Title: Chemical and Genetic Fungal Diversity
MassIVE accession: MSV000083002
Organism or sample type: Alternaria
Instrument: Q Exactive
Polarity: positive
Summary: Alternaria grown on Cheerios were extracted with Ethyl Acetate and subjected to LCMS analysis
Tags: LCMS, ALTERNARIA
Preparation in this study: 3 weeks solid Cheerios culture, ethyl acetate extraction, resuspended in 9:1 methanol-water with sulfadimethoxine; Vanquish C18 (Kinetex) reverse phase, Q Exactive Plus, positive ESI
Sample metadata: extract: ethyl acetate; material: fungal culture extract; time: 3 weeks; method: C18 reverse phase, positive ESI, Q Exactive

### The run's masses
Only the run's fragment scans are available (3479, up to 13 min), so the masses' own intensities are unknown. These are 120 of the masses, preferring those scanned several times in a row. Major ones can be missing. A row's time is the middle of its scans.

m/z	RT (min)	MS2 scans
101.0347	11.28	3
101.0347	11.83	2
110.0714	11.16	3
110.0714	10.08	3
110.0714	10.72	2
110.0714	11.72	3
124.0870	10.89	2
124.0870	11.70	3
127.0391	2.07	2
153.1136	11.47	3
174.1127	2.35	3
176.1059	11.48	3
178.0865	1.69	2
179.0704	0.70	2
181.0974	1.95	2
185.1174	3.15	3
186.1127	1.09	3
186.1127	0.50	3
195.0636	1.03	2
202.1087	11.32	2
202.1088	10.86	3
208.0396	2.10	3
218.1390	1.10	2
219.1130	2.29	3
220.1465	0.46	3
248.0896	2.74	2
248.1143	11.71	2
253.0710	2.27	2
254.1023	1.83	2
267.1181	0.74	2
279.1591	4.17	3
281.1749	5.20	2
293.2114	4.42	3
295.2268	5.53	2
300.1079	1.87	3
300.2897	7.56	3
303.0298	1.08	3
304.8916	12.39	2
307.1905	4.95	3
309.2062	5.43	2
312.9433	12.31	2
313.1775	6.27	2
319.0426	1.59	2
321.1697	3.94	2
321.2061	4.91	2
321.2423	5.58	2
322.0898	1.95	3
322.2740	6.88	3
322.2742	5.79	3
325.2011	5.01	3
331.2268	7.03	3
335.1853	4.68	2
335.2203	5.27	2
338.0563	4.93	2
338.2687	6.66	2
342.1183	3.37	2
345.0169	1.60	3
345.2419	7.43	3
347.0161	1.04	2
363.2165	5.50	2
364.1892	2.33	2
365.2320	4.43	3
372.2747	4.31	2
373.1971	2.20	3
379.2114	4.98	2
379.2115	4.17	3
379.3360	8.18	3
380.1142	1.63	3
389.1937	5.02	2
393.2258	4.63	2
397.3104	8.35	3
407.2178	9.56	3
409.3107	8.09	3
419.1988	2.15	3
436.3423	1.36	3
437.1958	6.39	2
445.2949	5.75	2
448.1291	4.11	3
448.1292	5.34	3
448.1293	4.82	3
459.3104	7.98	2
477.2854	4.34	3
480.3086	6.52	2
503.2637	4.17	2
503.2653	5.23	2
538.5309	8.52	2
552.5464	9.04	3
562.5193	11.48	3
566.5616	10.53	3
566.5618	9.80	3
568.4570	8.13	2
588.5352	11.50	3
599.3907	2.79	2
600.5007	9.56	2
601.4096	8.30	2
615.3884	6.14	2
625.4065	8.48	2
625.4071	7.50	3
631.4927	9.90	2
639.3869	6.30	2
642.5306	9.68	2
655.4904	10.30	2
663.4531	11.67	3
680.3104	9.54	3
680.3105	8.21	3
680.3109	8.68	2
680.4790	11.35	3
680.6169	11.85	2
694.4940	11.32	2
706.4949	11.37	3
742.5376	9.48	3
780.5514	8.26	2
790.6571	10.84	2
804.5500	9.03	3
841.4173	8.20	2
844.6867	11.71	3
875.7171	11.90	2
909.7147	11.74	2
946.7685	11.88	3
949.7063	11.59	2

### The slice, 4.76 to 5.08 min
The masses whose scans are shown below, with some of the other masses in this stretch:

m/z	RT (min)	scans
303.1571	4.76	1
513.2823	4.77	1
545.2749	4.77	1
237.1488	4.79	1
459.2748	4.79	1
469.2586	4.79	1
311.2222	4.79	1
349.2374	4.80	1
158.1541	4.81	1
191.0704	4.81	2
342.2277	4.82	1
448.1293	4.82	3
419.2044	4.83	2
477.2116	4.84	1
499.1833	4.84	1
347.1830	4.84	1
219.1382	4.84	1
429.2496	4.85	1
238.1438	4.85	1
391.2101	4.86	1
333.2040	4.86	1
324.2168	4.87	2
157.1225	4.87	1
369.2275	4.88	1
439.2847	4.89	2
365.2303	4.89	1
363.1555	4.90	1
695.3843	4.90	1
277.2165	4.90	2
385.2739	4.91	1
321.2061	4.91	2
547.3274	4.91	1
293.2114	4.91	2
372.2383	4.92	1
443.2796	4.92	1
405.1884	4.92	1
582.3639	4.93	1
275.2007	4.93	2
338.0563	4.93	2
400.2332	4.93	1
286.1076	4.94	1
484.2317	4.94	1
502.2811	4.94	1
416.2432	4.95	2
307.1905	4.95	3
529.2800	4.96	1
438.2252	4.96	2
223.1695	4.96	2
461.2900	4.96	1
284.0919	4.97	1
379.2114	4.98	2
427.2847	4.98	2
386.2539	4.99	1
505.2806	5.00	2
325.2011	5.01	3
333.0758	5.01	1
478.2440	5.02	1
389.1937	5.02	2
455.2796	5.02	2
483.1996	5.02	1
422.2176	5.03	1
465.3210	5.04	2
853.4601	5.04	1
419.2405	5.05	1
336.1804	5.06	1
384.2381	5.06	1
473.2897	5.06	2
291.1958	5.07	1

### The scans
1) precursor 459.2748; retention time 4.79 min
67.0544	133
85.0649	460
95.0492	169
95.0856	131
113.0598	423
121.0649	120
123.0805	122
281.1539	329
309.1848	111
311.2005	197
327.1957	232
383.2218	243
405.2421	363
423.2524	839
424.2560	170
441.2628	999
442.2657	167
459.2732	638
Ion formula C27H39O6+; adduct and structure open.
Annotated peaks: 459.2732: precursor | 441.2628: C27H37O5+ (H2O lost) | 423.2524: C27H35O4+ (2 H2O lost) | 405.2421: C27H33O3+ (3 H2O lost) | 383.2218: C24H31O4+ (C3H8O2 lost) | 327.1957: C21H27O3+ | 311.2005: C21H27O2+ | 309.1848: C21H25O2+ | 281.1539: C19H21O2+ | 123.0805: C8H11O+ | 121.0649: C8H9O+ | 113.0598: C6H9O2+ | 95.0856: C7H11+ | 95.0492: C6H7O+ | 85.0649: C5H9O+ | 67.0544: C5H7+

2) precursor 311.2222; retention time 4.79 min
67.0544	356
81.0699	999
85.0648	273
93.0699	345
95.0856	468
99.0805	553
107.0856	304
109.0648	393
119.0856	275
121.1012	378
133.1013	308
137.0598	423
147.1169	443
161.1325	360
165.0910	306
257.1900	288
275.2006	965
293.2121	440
Ion formula C18H31O4+; adduct and structure open.
Annotated peaks: 293.2121: C18H29O3+ (H2O lost) | 275.2006: C18H27O2+ (2 H2O lost) | 257.1900: C18H25O+ (3 H2O lost) | 165.0910: C10H13O2+ | 161.1325: C12H17+ | 147.1169: C11H15+ | 137.0598: C8H9O2+ | 133.1013: C10H13+ | 119.0856: C9H11+ | 109.0648: C7H9O+ | 107.0856: C8H11+ | 99.0805: C6H11O+ | 95.0856: C7H11+ | 93.0699: C7H9+ | 85.0648: C5H9O+ | 81.0699: C6H9+ | 67.0544: C5H7+

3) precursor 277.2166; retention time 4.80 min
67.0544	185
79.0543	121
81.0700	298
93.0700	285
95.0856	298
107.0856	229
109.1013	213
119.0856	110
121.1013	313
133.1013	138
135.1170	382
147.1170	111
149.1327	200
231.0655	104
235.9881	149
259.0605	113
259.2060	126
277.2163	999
Ion formula C18H29O2+; adduct and structure open.
Annotated peaks: 277.2163: precursor | 259.2060: C18H27O+ (H2O lost) | 149.1327: C11H17+ | 147.1170: C11H15+ | 135.1170: C10H15+ | 133.1013: C10H13+ | 119.0856: C9H11+ | 109.1013: C8H13+ | 107.0856: C8H11+ | 95.0856: C7H11+ | 93.0700: C7H9+ | 81.0700: C6H9+ | 79.0543: C6H7+ | 67.0544: C5H7+

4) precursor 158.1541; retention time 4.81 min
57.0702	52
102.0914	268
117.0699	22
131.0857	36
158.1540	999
C9H20NO+; most likely C9H19NO as [M+H]+. No structure assigned. This scan alone may not settle the call.
Annotated peaks: 158.1540: precursor | 102.0914: C5H12NO+ (C4H8 lost) | 57.0702: C4H9+

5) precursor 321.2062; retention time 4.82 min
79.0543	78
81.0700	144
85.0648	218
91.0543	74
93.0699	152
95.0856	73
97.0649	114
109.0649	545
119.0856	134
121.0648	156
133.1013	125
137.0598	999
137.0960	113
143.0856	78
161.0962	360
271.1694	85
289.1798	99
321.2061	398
Ion formula C19H29O4+; adduct and structure open.
Annotated peaks: 321.2061: precursor | 289.1798: C18H25O3+ (CH4O lost) | 271.1694: C18H23O2+ | 161.0962: C11H13O+ | 143.0856: C11H11+ | 137.0960: C9H13O+ | 137.0598: C8H9O2+ | 133.1013: C10H13+ | 121.0648: C8H9O+ | 119.0856: C9H11+ | 109.0649: C7H9O+ | 97.0649: C6H9O+ | 95.0856: C7H11+ | 93.0699: C7H9+ | 91.0543: C7H7+ | 85.0648: C5H9O+ | 81.0700: C6H9+ | 79.0543: C6H7+

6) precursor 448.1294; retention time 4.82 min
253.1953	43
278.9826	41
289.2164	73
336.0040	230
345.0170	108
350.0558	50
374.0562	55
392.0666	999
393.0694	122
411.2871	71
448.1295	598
Reads as metal adduct ion.

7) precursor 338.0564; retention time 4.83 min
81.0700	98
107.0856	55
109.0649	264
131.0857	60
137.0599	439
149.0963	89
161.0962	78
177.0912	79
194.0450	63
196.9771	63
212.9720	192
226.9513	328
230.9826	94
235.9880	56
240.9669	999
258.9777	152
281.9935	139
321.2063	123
Reads as inorganic or metal-containing ion. This scan alone may not settle the call.

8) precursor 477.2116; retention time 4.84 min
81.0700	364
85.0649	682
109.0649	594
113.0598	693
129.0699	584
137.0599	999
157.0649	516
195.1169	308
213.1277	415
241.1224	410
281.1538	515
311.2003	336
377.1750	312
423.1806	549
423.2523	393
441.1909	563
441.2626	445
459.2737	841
Best ion formula, uncertain: C25H33O9+.
Annotated peaks: 441.1909: C25H29O7+ (2 H2O lost) | 423.1806: C25H27O6+ (3 H2O lost) | 377.1750: C24H25O4+ | 311.2003: C21H27O2+ | 281.1538: C19H21O2+ | 241.1224: C16H17O2+ | 213.1277: C15H17O+ | 195.1169: C15H15+ | 157.0649: C11H9O+ | 137.0599: C8H9O2+ | 129.0699: C10H9+ | 113.0598: C6H9O2+ | 109.0649: C7H9O+ | 85.0649: C5H9O+ | 81.0700: C6H9+

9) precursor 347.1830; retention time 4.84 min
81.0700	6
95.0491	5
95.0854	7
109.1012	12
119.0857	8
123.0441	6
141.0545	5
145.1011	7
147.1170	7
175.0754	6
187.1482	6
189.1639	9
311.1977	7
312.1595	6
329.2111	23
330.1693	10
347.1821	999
Best ion formula, uncertain: C18H28NaO5+. Another ion of the same compound would help confirm this.
Annotated peaks: 347.1821: precursor | 189.1639: C14H21+ | 187.1482: C14H19+ | 175.0754: C11H11O2+ | 147.1170: C11H15+ | 145.1011: C11H13+ | 141.0545: C7H9O3+ | 123.0441: C7H7O2+ | 119.0857: C9H11+ | 109.1012: C8H13+ | 95.0854: C7H11+ | 95.0491: C6H7O+ | 81.0700: C6H9+

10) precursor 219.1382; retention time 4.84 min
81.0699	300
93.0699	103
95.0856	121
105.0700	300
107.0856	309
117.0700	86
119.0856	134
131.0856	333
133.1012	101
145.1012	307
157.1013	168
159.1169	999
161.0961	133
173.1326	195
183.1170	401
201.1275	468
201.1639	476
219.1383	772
Ion formula C14H19O2+; adduct and structure open.
Annotated peaks: 219.1383: precursor | 201.1275: C14H17O+ (H2O lost) | 183.1170: C14H15+ (2 H2O lost) | 173.1326: C13H17+ (CH2O2 lost) | 161.0961: C11H13O+ (C3H6O lost) | 159.1169: C12H15+ (C2H4O2 lost) | 157.1013: C12H13+ (C2H6O2 lost) | 145.1012: C11H13+ (C3H6O2 lost) | 133.1012: C10H13+ (C4H6O2 lost) | 131.0856: C10H11+ (C4H8O2 lost) | 119.0856: C9H11+ | 117.0700: C9H9+ | 107.0856: C8H11+ | 105.0700: C8H9+ | 95.0856: C7H11+ | 93.0699: C7H9+ | 81.0699: C6H9+

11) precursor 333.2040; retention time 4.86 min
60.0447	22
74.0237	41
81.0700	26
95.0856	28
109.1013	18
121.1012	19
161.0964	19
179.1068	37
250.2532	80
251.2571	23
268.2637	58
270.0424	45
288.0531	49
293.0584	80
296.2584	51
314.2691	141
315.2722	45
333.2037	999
C18H30NaO4+; most likely C18H30O4 as [M+Na]+. No structure assigned.

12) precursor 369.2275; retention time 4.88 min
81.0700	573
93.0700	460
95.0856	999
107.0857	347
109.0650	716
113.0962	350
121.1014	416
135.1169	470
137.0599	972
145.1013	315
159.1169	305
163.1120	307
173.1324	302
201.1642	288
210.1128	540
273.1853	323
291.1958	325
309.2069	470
C20H33O6+; most likely C20H32O6 as [M+H]+. No structure assigned.
Annotated peaks: 309.2069: C18H29O4+ (C2H4O2 lost) | 291.1958: C18H27O3+ (C2H6O3 lost) | 273.1853: C18H25O2+ | 201.1642: C15H21+ | 173.1324: C13H17+ | 163.1120: C11H15O+ | 159.1169: C12H15+ | 145.1013: C11H13+ | 137.0599: C8H9O2+ | 135.1169: C10H15+ | 113.0962: C7H13O+ | 109.0650: C7H9O+ | 107.0857: C8H11+ | 95.0856: C7H11+ | 93.0700: C7H9+ | 81.0700: C6H9+

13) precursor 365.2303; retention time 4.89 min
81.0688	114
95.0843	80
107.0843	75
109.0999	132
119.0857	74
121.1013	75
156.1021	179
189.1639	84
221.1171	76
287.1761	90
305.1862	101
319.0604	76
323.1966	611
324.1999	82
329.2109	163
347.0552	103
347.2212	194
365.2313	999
Best ion formula, uncertain: C19H34NaO5+. Another ion of the same compound would help confirm this.

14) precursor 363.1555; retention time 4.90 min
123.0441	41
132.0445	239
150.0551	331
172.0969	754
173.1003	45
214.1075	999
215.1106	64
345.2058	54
Formula candidates: C18H23N2O6+ 0.63. The first would be C18H22N2O6 as [M+H]+. If C18H23N2O6+: fragments: 214.1075 C10H16NO4+, 172.0969 C8H14NO3+, 150.0551 C8H8NO2+, 132.0445 C8H6NO+, 123.0441 C7H7O2+.

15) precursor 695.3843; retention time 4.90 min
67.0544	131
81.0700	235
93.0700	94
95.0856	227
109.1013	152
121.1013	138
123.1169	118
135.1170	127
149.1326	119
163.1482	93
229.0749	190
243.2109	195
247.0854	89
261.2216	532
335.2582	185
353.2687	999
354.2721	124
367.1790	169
Best ion formula, uncertain: C33H59O15+.
Annotated peaks: 353.2687: C21H37O4+ | 335.2582: C21H35O3+ | 261.2216: C18H29O+ | 243.2109: C18H27+ | 163.1482: C12H19+ | 149.1326: C11H17+ | 135.1170: C10H15+ | 123.1169: C9H15+ | 109.1013: C8H13+ | 95.0856: C7H11+ | 93.0700: C7H9+ | 81.0700: C6H9+ | 67.0544: C5H7+

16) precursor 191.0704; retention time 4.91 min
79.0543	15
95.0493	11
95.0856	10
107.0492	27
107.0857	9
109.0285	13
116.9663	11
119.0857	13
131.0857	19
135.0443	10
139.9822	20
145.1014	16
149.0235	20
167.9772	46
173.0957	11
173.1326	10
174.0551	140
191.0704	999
Likely calcium adduct ion: CaC5H15N2O3+.

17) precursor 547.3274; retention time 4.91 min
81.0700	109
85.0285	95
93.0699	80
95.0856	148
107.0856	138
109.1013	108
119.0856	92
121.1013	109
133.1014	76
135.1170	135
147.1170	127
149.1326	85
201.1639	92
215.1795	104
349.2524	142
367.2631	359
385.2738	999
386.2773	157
C31H47O8+; most likely C31H46O8 as [M+H]+. No structure assigned.
Annotated peaks: 385.2738: C25H37O3+ | 367.2631: C25H35O2+ | 349.2524: C25H33O+ | 215.1795: C16H23+ | 201.1639: C15H21+ | 149.1326: C11H17+ | 147.1170: C11H15+ | 135.1170: C10H15+ | 133.1014: C10H13+ | 119.0856: C9H11+ | 109.1013: C8H13+ | 107.0856: C8H11+ | 95.0856: C7H11+ | 93.0699: C7H9+ | 85.0285: C4H5O2+ | 81.0700: C6H9+

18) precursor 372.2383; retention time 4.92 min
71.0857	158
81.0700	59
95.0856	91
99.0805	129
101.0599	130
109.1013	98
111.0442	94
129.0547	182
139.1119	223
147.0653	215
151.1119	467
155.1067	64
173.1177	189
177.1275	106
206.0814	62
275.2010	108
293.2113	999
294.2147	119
Best ion formula, uncertain: C19H34NO6+.
Annotated peaks: 293.2113: C18H29O3+ (CH5NO3 lost) | 275.2010: C18H27O2+ | 177.1275: C12H17O+ | 173.1177: C9H17O3+ | 155.1067: C9H15O2+ | 151.1119: C10H15O+ | 147.0653: C6H11O4+ | 139.1119: C9H15O+ | 129.0547: C6H9O3+ | 111.0442: C6H7O2+ | 109.1013: C8H13+ | 101.0599: C5H9O2+ | 99.0805: C6H11O+ | 95.0856: C7H11+ | 81.0700: C6H9+ | 71.0857: C5H11+

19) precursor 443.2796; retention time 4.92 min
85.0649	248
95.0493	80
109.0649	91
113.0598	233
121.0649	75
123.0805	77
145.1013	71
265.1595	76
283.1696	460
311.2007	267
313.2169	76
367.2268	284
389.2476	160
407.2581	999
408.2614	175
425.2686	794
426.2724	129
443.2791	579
Ion formula C27H39O5+; adduct and structure open.
Annotated peaks: 443.2791: precursor | 425.2686: C27H37O4+ (H2O lost) | 407.2581: C27H35O3+ (2 H2O lost) | 389.2476: C27H33O2+ (3 H2O lost) | 367.2268: C24H31O3+ (C3H8O2 lost) | 313.2169: C21H29O2+ | 311.2007: C21H27O2+ | 283.1696: C19H23O2+ | 265.1595: C19H21O+ | 145.1013: C11H13+ | 123.0805: C8H11O+ | 121.0649: C8H9O+ | 113.0598: C6H9O2+ | 109.0649: C7H9O+ | 95.0493: C6H7O+ | 85.0649: C5H9O+

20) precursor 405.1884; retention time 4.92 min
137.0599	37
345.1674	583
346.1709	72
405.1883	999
C20H30NaO7+; most likely C20H30O7 as [M+Na]+. No structure assigned.
Candidates for C20H30O7 [M+Na]+, with the chance of each: CC(=O)OCC1(C)C(OC(C)=O)CCC2(C)C(CCC(=O)O)C(=O)CCC12: 0.05 | COC1C=C(C)CC(O)C2(O)C(CC2(C)COC(C)=O)C(COC(C)=O)=C1: 0.04 | CC(=O)OCC12CCC(C)=CC1OC1C(O)C(OC(C)=O)C2(C)C1(C)CO: 0.04 | not listed: 0.87
Annotated peaks: 405.1883: precursor | 345.1674: C18H26NaO5+ (C2H4O2 lost) | 137.0599: C8H9O2+

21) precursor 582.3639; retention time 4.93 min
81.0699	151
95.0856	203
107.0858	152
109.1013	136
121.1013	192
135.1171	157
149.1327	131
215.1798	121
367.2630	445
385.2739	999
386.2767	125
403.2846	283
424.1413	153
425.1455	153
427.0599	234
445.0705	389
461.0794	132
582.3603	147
C31H52NO9+; most likely C31H48O9 as [M+NH4]+. No structure assigned.
Annotated peaks: 582.3603: precursor | 403.2846: C25H39O4+ | 385.2739: C25H37O3+ | 215.1798: C16H23+ | 149.1327: C11H17+ | 135.1171: C10H15+ | 109.1013: C8H13+ | 107.0858: C8H11+ | 95.0856: C7H11+ | 81.0699: C6H9+

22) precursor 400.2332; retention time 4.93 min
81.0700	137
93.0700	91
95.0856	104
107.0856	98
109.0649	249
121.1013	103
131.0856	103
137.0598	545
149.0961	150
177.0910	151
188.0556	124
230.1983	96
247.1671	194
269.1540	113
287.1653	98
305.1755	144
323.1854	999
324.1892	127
Comes out with scan 20, and the two masses fit one molecule, C20H30O7, as [M+Na]+ there and [M+NH4]+ here. So this ion is probably C20H34NO7+.
Annotated peaks: 323.1854: C18H27O5+ (C2H7NO2 lost) | 305.1755: C18H25O4+ | 287.1653: C18H23O3+ | 269.1540: C18H21O2+ | 188.0556: C7H10NO5+ | 177.0910: C11H13O2+ | 149.0961: C10H13O+ | 137.0598: C8H9O2+ | 131.0856: C10H11+ | 109.0649: C7H9O+ | 107.0856: C8H11+ | 95.0856: C7H11+ | 93.0700: C7H9+ | 81.0700: C6H9+

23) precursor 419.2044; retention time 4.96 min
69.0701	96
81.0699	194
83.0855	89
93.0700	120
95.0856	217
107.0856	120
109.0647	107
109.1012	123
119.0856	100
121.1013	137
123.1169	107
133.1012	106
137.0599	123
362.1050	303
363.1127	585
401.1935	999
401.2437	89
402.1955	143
C21H32NaO7+; most likely C21H32O7 as [M+Na]+. No structure assigned.
Annotated peaks: 401.1935: C21H30NaO6+ (H2O lost) | 137.0599: C8H9O2+ | 133.1012: C10H13+ | 123.1169: C9H15+ | 119.0856: C9H11+ | 109.1012: C8H13+ | 109.0647: C7H9O+ | 107.0856: C8H11+ | 95.0856: C7H11+ | 93.0700: C7H9+ | 83.0855: C6H11+ | 81.0699: C6H9+ | 69.0701: C5H9+

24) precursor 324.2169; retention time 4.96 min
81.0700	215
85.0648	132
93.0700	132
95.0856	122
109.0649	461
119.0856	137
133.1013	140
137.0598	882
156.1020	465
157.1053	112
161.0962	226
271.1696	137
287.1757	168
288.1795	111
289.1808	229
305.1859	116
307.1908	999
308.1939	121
Ion formula C18H30NO4+; adduct and structure open.
Annotated peaks: 307.1908: C18H27O4+ (NH3 lost) | 289.1808: C18H25O3+ (H2O + NH3 lost) | 271.1696: C18H23O2+ (2 H2O + NH3 lost) | 161.0962: C11H13O+ | 156.1020: C8H14NO2+ | 137.0598: C8H9O2+ | 133.1013: C10H13+ | 119.0856: C9H11+ | 109.0649: C7H9O+ | 95.0856: C7H11+ | 93.0700: C7H9+ | 85.0648: C5H9O+ | 81.0700: C6H9+

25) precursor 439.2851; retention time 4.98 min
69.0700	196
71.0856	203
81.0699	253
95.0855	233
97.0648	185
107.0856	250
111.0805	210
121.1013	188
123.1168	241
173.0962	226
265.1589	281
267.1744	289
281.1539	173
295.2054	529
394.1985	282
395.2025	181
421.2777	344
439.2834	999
Ion formula C28H39O4+; adduct and structure open. This scan alone may not settle the call.
Annotated peaks: 439.2834: precursor | 295.2054: C21H27O+ | 281.1539: C19H21O2+ | 267.1744: C19H23O+ | 265.1589: C19H21O+ | 173.0962: C12H13O+ | 123.1168: C9H15+ | 111.0805: C7H11O+ | 107.0856: C8H11+ | 97.0648: C6H9O+ | 95.0855: C7H11+ | 81.0699: C6H9+ | 71.0856: C5H11+ | 69.0700: C5H9+

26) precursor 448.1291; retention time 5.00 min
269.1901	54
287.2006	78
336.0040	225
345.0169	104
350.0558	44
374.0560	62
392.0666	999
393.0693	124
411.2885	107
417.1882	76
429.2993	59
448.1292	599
Reads as metal adduct ion.

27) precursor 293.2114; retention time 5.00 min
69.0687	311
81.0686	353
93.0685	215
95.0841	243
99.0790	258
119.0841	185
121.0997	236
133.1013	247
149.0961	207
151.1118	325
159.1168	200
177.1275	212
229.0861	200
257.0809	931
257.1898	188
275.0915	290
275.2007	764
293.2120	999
Ion formula C18H29O3+; adduct and structure open. This scan alone may not settle the call.

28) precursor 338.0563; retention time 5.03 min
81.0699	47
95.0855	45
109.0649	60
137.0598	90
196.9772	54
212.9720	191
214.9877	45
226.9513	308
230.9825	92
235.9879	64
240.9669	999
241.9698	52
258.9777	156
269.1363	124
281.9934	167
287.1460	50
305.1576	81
Reads as inorganic or metal-containing ion. This scan alone may not settle the call.

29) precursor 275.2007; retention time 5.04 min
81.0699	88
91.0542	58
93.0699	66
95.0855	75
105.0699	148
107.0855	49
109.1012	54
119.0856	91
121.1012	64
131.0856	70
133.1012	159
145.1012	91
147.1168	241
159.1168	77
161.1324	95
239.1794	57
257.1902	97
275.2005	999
Ion formula C18H27O2+; adduct and structure open.
Annotated peaks: 275.2005: precursor | 257.1902: C18H25O+ (H2O lost) | 239.1794: C18H23+ (2 H2O lost) | 161.1324: C12H17+ | 159.1168: C12H15+ | 147.1168: C11H15+ | 145.1012: C11H13+ | 133.1012: C10H13+ | 131.0856: C10H11+ | 119.0856: C9H11+ | 109.1012: C8H13+ | 107.0855: C8H11+ | 105.0699: C8H9+ | 95.0855: C7H11+ | 93.0699: C7H9+ | 91.0542: C7H7+ | 81.0699: C6H9+

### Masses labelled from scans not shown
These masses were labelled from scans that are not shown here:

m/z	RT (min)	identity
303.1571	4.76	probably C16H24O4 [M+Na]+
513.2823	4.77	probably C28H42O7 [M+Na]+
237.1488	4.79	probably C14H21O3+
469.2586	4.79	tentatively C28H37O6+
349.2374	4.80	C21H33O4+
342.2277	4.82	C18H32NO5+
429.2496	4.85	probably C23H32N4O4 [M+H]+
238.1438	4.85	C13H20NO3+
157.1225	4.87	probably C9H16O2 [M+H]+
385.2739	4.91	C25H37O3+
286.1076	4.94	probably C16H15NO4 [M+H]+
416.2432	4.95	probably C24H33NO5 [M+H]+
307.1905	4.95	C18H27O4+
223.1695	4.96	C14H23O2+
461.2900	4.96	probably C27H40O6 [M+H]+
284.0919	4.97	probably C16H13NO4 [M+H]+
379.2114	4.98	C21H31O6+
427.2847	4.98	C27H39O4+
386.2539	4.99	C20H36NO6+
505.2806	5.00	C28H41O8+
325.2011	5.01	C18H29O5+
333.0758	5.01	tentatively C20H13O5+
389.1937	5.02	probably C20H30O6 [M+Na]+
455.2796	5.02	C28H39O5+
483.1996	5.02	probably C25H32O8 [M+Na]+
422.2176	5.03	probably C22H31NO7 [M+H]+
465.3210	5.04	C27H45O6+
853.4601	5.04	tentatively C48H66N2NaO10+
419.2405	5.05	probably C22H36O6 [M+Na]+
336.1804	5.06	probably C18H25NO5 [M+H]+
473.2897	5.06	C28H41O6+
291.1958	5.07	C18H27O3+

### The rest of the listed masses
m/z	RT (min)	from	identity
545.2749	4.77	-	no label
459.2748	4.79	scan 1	C27H39O6+
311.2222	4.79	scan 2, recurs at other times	C18H31O4+ (perhaps background, or a peak's tail)
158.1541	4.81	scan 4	probably C9H19NO [M+H]+
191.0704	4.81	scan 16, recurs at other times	probably a calcium adduct ion (perhaps background, or a peak's tail)
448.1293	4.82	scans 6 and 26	probably a metal adduct ion
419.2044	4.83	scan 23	probably C21H32O7 [M+Na]+
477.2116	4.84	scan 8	tentatively C25H33O9+
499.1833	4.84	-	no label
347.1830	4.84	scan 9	tentatively C18H28NaO5+
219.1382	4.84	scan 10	C14H19O2+
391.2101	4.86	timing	probably [M+Na]+ of the molecule that gives 369.2275 (C20H32O6)
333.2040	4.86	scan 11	probably C18H30O4 [M+Na]+
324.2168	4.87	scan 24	C18H30NO4+
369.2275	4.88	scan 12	probably C20H32O6 [M+H]+
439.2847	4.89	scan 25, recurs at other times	probably C28H39O4+ (perhaps background, or a peak's tail)
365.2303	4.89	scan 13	tentatively C19H34NaO5+
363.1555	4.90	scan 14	no label
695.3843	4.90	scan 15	tentatively C33H59O15+
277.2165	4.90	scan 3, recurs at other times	C18H29O2+ (perhaps background, or a peak's tail)
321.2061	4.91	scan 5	C19H29O4+
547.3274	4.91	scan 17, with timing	probably [M+H-H2O]+ of the molecule that gives 582.3639 (C31H48O9)
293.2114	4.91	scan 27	probably C18H29O3+
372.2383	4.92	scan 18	tentatively C19H34NO6+
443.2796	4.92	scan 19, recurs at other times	C27H39O5+ (perhaps background, or a peak's tail)
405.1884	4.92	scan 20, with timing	probably [M+Na]+ of the molecule that gives 400.2332 (C20H30O7)
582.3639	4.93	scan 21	probably C31H48O9 [M+NH4]+
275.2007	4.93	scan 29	C18H27O2+
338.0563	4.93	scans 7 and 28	probably an inorganic or metal-containing ion
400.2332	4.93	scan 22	probably C20H30O7 [M+NH4]+
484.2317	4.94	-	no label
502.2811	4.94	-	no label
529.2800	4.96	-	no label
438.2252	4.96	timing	probably [M+Na]+ of the molecule that gives 416.2432 (C24H33NO5)
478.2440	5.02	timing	probably [M+NH4]+ of the molecule that gives 483.1996 (C25H32O8)
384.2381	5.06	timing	probably [M+NH4]+ of the molecule that gives 389.1937 (C20H30O6)

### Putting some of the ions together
- At 4.88 min, 2 masses probably come from one molecule, C20H32O6: 369.2275 [M+H]+ and 391.2101 [M+Na]+.
- At 4.93 min, 2 masses probably come from one molecule, C31H48O9: 582.3639 [M+NH4]+ and 547.3274 [M+H-H2O]+.
- At 4.93 min, 2 masses probably come from one molecule, C20H30O7: 400.2332 [M+NH4]+ and 405.1884 [M+Na]+.
- At 4.95 min, 2 masses probably come from one molecule, C24H33NO5: 416.2432 [M+H]+ and 438.2252 [M+Na]+.
- At 5.02 min, 2 masses probably come from one molecule, C20H30O6: 389.1937 [M+Na]+ and 384.2381 [M+NH4]+.
- At 5.02 min, 2 masses probably come from one molecule, C25H32O8: 483.1996 [M+Na]+ and 478.2440 [M+NH4]+.